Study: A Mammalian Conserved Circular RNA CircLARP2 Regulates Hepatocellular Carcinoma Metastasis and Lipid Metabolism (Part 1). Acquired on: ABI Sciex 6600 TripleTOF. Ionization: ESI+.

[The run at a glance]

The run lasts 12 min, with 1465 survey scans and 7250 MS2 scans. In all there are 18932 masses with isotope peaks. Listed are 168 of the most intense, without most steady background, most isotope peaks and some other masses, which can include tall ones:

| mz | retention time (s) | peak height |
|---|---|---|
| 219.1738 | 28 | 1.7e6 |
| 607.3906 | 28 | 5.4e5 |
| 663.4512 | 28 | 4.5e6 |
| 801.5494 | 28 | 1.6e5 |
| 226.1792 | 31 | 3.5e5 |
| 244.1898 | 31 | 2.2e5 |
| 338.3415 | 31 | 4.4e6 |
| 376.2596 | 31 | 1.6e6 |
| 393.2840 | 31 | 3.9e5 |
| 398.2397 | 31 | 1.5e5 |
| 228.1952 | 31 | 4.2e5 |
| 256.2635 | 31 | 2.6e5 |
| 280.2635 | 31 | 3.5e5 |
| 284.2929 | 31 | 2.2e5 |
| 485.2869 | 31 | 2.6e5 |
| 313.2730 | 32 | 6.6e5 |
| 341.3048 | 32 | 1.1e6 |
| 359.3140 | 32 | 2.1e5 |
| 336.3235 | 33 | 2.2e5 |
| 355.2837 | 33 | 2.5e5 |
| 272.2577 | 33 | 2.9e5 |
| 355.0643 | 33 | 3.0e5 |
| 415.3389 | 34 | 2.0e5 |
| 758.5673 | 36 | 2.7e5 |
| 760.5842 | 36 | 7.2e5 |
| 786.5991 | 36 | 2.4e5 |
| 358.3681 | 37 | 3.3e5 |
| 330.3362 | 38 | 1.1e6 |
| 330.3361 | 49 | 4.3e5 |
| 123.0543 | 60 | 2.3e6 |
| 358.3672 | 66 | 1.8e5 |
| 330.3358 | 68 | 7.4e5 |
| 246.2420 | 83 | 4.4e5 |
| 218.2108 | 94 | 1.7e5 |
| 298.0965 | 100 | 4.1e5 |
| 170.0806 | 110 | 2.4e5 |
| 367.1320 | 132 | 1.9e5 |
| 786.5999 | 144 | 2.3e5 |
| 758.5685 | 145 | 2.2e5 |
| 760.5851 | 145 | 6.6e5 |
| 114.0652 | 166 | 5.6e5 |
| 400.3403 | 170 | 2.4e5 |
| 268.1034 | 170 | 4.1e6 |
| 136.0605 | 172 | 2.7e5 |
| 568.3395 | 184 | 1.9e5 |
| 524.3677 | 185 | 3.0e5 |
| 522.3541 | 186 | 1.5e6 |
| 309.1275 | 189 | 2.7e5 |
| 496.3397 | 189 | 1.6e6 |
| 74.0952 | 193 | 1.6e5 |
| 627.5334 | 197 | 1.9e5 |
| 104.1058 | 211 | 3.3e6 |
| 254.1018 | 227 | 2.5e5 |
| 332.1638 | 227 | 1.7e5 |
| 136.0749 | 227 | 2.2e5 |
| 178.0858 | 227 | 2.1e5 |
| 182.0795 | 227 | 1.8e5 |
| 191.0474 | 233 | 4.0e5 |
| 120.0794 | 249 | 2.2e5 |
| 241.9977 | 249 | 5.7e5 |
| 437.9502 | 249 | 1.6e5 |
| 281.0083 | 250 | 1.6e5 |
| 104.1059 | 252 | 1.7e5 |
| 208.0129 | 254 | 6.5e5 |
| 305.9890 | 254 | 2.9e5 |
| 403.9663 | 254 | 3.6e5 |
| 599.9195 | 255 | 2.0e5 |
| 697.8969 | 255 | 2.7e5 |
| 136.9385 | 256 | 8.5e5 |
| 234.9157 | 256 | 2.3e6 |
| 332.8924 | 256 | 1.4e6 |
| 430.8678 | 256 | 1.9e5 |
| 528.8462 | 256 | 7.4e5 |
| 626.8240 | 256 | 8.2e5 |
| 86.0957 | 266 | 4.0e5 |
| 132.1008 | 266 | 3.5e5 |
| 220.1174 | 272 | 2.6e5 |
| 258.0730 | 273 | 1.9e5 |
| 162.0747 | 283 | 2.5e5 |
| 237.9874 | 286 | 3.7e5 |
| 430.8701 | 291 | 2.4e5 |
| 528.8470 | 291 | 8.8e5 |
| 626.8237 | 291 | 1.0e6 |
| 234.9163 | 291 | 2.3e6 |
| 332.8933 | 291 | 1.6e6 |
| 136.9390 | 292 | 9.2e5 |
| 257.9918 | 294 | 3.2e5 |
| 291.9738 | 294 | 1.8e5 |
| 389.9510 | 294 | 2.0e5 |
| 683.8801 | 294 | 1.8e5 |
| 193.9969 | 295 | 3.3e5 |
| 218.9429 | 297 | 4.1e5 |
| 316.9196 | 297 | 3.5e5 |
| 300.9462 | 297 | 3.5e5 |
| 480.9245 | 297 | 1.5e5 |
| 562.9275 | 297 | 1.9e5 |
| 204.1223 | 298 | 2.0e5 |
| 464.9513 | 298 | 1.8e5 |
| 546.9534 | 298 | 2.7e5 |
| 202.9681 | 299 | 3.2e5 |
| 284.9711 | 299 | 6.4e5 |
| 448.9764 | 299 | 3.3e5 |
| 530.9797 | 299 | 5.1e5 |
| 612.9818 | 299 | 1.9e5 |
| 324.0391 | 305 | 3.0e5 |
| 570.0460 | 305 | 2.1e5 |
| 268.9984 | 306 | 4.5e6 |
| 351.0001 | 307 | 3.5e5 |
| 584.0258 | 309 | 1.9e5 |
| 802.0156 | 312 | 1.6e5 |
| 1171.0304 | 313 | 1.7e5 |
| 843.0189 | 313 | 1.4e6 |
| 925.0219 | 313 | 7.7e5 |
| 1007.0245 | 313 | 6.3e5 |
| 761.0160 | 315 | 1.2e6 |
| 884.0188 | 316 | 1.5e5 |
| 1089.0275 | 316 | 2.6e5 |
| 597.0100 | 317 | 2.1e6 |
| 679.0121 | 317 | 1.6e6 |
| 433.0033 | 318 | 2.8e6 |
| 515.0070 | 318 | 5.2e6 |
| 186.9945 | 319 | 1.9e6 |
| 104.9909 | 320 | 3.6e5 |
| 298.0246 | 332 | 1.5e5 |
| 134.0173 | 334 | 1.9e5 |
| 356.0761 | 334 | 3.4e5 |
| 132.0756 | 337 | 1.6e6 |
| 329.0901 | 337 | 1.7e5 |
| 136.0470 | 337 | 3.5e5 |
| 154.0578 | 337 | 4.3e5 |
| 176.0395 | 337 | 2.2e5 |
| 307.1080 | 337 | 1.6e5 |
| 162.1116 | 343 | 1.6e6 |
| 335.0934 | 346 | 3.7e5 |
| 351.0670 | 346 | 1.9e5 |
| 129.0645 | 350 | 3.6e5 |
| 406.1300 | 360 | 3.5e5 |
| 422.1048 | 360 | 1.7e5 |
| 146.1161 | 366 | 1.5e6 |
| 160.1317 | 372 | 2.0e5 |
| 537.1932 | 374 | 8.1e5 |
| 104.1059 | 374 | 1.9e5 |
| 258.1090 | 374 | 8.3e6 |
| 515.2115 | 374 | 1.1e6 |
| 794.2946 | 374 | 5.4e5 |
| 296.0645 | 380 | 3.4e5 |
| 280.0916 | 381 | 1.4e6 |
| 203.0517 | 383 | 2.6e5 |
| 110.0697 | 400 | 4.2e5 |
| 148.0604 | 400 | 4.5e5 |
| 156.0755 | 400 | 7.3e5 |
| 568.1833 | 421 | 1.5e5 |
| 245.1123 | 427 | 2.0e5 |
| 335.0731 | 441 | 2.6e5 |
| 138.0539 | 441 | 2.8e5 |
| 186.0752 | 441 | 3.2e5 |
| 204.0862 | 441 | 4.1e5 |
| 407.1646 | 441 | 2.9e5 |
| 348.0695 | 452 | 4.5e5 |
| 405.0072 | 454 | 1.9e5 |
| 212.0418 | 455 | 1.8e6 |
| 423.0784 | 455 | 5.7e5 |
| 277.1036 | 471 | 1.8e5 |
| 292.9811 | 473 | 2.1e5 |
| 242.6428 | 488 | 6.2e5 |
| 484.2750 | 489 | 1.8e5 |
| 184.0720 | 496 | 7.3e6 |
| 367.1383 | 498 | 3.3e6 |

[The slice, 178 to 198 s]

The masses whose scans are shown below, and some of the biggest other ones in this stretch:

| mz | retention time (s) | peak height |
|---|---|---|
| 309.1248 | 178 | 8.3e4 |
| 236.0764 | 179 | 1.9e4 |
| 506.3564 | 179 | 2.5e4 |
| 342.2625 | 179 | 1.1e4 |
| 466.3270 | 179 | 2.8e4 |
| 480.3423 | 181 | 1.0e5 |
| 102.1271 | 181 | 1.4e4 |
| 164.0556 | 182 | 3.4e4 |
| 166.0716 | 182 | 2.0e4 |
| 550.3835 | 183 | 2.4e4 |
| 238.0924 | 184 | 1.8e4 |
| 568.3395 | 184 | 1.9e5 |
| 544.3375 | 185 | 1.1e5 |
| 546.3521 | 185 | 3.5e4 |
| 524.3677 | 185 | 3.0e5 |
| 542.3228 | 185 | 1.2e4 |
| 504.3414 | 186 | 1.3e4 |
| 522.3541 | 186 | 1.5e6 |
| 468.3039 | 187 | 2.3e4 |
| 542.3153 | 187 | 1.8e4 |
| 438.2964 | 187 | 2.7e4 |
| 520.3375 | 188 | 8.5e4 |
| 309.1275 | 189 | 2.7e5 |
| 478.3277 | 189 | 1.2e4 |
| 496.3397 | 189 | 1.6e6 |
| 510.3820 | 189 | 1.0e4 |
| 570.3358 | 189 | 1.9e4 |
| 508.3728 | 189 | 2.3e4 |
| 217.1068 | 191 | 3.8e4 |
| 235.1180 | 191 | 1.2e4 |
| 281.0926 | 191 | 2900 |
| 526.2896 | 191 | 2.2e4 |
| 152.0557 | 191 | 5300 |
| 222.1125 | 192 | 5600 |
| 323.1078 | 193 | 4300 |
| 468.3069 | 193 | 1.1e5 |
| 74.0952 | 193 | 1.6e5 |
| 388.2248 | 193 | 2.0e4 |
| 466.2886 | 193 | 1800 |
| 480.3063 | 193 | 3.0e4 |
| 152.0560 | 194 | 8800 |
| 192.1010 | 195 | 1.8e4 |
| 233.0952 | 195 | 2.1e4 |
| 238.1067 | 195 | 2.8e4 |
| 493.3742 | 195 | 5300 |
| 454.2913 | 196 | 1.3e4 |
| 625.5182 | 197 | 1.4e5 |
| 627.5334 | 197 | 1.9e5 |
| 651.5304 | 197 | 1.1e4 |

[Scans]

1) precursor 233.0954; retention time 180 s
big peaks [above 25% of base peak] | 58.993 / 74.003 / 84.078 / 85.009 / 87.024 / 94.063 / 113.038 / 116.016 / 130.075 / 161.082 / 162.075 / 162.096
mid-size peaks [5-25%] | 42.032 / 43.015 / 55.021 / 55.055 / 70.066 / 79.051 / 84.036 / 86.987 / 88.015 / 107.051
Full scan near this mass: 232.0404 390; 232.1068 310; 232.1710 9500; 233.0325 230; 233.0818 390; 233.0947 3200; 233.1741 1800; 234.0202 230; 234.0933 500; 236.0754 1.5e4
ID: Best ion formula, uncertain: C9H17N2O3S+. This scan alone may not settle the call.

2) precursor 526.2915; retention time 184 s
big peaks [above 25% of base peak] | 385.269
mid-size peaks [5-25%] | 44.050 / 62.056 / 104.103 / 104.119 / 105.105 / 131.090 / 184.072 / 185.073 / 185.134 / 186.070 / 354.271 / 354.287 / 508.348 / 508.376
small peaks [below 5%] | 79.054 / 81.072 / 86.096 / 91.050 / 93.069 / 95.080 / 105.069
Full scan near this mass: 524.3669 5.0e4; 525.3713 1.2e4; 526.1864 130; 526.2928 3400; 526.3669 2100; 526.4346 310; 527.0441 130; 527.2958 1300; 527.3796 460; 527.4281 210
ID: Ion formula C27H45NO7P+; adduct and structure open. The spectrum may be mixed.

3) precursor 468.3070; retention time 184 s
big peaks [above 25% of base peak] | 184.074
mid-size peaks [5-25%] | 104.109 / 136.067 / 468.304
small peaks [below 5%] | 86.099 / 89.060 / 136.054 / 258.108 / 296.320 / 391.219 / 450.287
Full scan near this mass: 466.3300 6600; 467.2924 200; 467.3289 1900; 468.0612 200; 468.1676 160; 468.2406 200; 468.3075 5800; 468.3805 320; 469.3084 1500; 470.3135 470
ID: Ion formula C22H47NO7P+; adduct and structure open. (p = 0.98). Class: Glycerophospholipids. This scan alone may not settle the call.
Assigned peaks:
89.060 C4H9O2+
258.108 C8H21NO6P+
468.304 C22H47NO7P+ (precursor)

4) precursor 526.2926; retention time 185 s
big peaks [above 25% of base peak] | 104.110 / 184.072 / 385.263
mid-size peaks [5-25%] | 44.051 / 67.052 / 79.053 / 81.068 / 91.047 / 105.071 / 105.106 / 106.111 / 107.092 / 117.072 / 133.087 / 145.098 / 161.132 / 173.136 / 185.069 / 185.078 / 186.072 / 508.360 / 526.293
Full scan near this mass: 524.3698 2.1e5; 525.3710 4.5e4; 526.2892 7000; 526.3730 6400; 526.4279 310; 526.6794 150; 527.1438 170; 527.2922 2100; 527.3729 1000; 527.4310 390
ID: Tentatively the lipid LPE 22:6 (C27H44NO7P, [M+H]+). This scan alone may not settle the call. (p = 0.66) The spectrum may be mixed.
Assigned peaks:
79.053 C6H7+
161.132 C12H17+
184.072 C5H15NO4P+
526.293 C27H45NO7P+ (precursor)

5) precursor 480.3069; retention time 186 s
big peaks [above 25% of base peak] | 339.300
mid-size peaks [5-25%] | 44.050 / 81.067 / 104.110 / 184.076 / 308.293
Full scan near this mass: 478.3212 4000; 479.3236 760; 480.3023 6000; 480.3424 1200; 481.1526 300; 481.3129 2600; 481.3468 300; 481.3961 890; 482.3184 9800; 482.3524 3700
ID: Ion formula C23H47NO7P+; adduct and structure open. This scan alone may not settle the call.

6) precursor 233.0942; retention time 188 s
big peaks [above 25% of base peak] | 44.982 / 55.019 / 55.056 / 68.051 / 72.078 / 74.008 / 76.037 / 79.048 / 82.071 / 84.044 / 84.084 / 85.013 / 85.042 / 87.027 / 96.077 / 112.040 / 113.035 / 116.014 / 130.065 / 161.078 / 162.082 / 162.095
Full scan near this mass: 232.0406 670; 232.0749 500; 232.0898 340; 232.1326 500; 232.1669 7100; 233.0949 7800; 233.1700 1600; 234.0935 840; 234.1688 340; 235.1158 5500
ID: Ion formula C9H17N2O3S+; adduct and structure open. This scan alone may not settle the call.

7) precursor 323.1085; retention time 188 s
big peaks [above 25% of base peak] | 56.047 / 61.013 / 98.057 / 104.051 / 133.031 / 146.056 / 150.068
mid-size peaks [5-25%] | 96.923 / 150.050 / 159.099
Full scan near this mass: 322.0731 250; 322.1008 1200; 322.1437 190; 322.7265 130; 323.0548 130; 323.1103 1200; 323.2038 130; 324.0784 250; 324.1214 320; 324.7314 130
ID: Best ion formula, uncertain: C12H23N2O4S2+.

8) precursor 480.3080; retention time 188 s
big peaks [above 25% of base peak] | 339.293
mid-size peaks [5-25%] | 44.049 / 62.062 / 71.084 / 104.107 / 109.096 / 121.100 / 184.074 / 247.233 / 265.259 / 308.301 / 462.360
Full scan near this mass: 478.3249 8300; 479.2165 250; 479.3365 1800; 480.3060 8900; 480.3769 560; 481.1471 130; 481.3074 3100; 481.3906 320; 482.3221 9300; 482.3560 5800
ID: Ion formula C23H47NO7P+; adduct and structure open. This scan alone may not settle the call. Much of the strong signal is not assigned to this ion.

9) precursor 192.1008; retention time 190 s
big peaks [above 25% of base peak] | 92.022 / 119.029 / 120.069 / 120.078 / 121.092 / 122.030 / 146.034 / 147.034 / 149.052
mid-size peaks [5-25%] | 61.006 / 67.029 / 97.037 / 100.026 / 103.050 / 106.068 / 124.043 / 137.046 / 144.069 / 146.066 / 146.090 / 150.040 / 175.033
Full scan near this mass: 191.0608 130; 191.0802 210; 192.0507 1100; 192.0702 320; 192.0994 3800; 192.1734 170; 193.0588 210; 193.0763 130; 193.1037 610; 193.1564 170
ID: Best ion formula, uncertain: C11H14NO2+. This scan alone may not settle the call. Much of the strong signal is not assigned to this ion.

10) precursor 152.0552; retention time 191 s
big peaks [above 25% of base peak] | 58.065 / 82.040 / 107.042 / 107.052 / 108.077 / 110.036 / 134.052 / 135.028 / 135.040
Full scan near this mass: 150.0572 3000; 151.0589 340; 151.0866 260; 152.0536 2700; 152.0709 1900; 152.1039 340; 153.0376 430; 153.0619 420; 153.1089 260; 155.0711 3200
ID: Ion formula C5H6N5O+; adduct and structure open.

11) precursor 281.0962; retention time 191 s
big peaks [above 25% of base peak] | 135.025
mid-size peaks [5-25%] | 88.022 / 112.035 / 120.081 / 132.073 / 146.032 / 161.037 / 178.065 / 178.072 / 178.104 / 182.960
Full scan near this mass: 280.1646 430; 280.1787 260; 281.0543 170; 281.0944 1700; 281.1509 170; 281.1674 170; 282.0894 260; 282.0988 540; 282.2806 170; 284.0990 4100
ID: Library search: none. Candidate ion formulas, none certain: C13H17N2O3S+ 0.12. Fragments with one fitting formula: 120.081 C8H10N+. Often a marker: 120.081 (phenylalanine immonium); isomers are possible.

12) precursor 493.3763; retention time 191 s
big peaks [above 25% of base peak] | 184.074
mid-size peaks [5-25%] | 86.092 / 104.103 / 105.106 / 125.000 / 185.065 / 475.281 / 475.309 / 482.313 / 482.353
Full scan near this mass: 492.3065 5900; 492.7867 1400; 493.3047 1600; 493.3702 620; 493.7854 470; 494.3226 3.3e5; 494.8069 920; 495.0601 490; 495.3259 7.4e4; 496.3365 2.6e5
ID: Best ion formula, uncertain: C25H54N2O5P+. This scan alone may not settle the call. (p = 0.73).
Ranked candidates for C25H53N2O5P [M+H]+:
0.17 CCCCCCCCCCCCCCCCCC(=O)NCCOP(=O)([O-])OCC[N+](C)(C)C
0.06 CCCCCCCCCCCCCC(=O)NC(CCCC)COP(=O)([O-])OCC[N+](C)(C)C
0.77 other
Assigned peaks:
125.000 C2H6O4P+

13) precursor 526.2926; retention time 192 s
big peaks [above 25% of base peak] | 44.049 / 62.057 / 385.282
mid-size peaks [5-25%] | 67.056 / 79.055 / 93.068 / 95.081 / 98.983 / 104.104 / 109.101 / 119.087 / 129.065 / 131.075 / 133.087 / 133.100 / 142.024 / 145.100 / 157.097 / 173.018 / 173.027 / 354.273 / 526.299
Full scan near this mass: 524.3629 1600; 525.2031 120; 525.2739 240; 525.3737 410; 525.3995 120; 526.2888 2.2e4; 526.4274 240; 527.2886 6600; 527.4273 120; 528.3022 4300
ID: Ion formula C27H45NO7P+; adduct and structure open. This scan alone may not settle the call.

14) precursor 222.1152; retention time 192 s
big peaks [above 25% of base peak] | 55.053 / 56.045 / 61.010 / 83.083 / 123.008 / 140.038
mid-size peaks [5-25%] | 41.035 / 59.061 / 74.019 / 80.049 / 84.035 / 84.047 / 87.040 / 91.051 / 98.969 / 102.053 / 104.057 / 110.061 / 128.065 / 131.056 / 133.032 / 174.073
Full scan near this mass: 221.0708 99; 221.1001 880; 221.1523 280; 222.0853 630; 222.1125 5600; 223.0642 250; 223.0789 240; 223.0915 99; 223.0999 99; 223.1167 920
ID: Ion formula C9H20NO3S+; adduct and structure open. This scan alone may not settle the call. Much of the strong signal is not assigned to this ion.

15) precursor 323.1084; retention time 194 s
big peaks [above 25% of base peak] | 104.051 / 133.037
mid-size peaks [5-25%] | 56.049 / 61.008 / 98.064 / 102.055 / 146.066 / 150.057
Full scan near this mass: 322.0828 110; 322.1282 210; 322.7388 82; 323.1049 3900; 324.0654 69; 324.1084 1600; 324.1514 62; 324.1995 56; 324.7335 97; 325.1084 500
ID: Ion formula C12H23N2O4S2+; adduct and structure open.

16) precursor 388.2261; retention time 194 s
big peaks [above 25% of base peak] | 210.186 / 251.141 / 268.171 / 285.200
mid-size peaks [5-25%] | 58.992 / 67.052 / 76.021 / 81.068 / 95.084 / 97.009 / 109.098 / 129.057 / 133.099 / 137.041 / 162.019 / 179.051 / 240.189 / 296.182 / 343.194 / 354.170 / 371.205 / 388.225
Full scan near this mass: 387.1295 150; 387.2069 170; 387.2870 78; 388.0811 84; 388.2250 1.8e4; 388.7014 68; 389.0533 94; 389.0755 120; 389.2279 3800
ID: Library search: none. Candidate ion formulas, none certain: C18H34N3O4S+ 0.12.

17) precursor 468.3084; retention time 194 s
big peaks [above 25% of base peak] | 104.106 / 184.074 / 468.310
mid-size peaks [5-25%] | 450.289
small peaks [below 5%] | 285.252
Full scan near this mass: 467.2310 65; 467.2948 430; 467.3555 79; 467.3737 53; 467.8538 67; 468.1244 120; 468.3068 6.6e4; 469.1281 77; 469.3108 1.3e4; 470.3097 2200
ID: LPC 14:0, C22H46NO7P, [M+H]+; lysophosphatidylcholine by its class-specific fragments.
Assigned peaks:
104.106 C5H14NO+
468.310 C22H47NO7P+ (precursor)

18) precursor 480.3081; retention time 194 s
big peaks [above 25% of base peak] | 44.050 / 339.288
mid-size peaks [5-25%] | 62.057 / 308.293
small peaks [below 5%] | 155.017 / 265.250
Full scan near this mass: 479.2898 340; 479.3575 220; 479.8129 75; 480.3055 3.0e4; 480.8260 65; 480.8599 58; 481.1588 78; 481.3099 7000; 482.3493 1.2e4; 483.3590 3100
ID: LPE 18:1, C23H46NO7P, [M+H]+; lysophosphatidylethanolamine by its class-specific fragments. The chain is known only by its carbons and double bonds.
Assigned peaks:
44.050 C2H6N+
265.250 C18H33O+
308.293 C20H38NO+
339.288 C21H39O3+

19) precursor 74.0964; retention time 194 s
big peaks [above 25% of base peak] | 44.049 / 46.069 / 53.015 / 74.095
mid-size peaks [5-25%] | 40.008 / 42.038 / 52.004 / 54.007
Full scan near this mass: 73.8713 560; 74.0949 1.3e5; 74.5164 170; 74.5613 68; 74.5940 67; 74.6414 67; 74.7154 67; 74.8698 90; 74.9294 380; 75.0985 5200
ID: Best ion formula, uncertain: C4H12N+. Much of the strong signal is not assigned to this ion.

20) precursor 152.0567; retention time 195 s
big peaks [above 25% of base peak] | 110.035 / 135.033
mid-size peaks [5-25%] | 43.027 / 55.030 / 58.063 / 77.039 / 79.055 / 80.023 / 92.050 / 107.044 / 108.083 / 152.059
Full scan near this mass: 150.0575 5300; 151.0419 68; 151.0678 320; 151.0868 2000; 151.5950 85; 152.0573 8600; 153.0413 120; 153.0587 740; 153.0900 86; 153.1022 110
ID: Ion formula C5H6N5O+; adduct and structure open.

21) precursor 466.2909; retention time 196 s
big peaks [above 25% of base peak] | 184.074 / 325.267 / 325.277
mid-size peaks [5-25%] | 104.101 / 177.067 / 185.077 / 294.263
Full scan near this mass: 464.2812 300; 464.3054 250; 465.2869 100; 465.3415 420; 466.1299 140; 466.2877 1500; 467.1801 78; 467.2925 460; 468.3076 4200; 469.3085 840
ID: Best ion formula, uncertain: C22H45NO7P+. (p = 0.74). Class: Glycerophospholipids. This scan alone may not settle the call.
Assigned peaks:
177.067 C7H14O3P+

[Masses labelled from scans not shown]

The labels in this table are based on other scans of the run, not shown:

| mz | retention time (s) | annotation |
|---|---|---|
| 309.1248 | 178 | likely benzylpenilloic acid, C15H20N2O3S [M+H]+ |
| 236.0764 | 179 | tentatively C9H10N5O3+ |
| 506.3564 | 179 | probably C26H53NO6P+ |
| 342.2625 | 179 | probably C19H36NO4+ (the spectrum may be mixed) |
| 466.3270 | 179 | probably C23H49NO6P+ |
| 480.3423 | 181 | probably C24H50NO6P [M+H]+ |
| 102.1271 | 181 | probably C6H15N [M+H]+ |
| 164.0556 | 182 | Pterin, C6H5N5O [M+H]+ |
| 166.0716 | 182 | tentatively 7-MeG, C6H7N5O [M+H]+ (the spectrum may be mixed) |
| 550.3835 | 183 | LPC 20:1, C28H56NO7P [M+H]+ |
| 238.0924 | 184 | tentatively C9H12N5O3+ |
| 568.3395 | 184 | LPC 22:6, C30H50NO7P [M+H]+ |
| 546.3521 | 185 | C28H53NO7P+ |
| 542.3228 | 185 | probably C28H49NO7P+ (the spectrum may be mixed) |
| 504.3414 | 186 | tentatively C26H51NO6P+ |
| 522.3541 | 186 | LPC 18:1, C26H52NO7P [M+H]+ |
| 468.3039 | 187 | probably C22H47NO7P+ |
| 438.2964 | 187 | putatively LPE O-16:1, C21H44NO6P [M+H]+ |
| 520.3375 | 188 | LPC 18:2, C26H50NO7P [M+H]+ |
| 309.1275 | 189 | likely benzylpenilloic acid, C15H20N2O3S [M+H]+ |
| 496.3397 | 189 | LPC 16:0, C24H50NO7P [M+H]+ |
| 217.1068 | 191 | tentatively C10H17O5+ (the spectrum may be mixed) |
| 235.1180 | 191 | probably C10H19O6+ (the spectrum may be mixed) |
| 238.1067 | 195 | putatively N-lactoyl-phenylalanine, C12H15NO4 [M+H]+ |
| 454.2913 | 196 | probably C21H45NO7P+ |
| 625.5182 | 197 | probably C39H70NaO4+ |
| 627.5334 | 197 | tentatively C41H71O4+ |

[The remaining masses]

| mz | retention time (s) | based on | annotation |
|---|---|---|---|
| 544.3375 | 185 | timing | probably [M+Na]+ of the molecule that gives 522.3541 (LPC 18:1) |
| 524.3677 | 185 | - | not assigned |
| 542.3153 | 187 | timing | probably [M+Na]+ of the molecule that gives 520.3375 (LPC 18:2) |
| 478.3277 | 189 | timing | probably [M+H-H2O]+ of the molecule that gives 496.3397 (LPC 16:0) |
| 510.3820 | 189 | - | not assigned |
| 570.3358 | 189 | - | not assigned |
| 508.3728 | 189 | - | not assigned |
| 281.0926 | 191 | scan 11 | not assigned |
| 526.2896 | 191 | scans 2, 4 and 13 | tentatively LPE 22:6, C27H44NO7P [M+H]+ (the spectrum may be mixed) |
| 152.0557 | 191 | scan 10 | probably C5H6N5O+ |
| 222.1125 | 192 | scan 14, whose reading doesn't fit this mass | not assigned |
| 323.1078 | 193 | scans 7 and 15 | tentatively C12H23N2O4S2+ |
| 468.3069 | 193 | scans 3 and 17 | LPC 14:0, C22H46NO7P [M+H]+ |
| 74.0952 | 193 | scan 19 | tentatively C4H12N+ (the spectrum may be mixed) |
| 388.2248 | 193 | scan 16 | not assigned |
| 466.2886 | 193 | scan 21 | tentatively C22H45NO7P+ |
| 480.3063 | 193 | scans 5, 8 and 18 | LPE 18:1, C23H46NO7P [M+H]+ |
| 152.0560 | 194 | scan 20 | probably C5H6N5O+ |
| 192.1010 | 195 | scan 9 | tentatively C11H14NO2+ (the spectrum may be mixed) |
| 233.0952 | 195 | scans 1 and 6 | tentatively C9H17N2O3S+ |
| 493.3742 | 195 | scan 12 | tentatively C25H54N2O5P+ |
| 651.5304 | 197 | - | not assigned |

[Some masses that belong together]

- At 186 s, 2 masses probably come from one molecule, LPC 18:1 (C26H52NO7P): 522.3541 [M+H]+ and 544.3375 [M+Na]+.
- At 188 s, 2 masses probably come from one molecule, LPC 18:2 (C26H50NO7P): 520.3375 [M+H]+ and 542.3153 [M+Na]+.
- At 189 s, 2 masses probably come from one molecule, LPC 16:0 (C24H50NO7P): 496.3397 [M+H]+ and 478.3277 [M+H-H2O]+.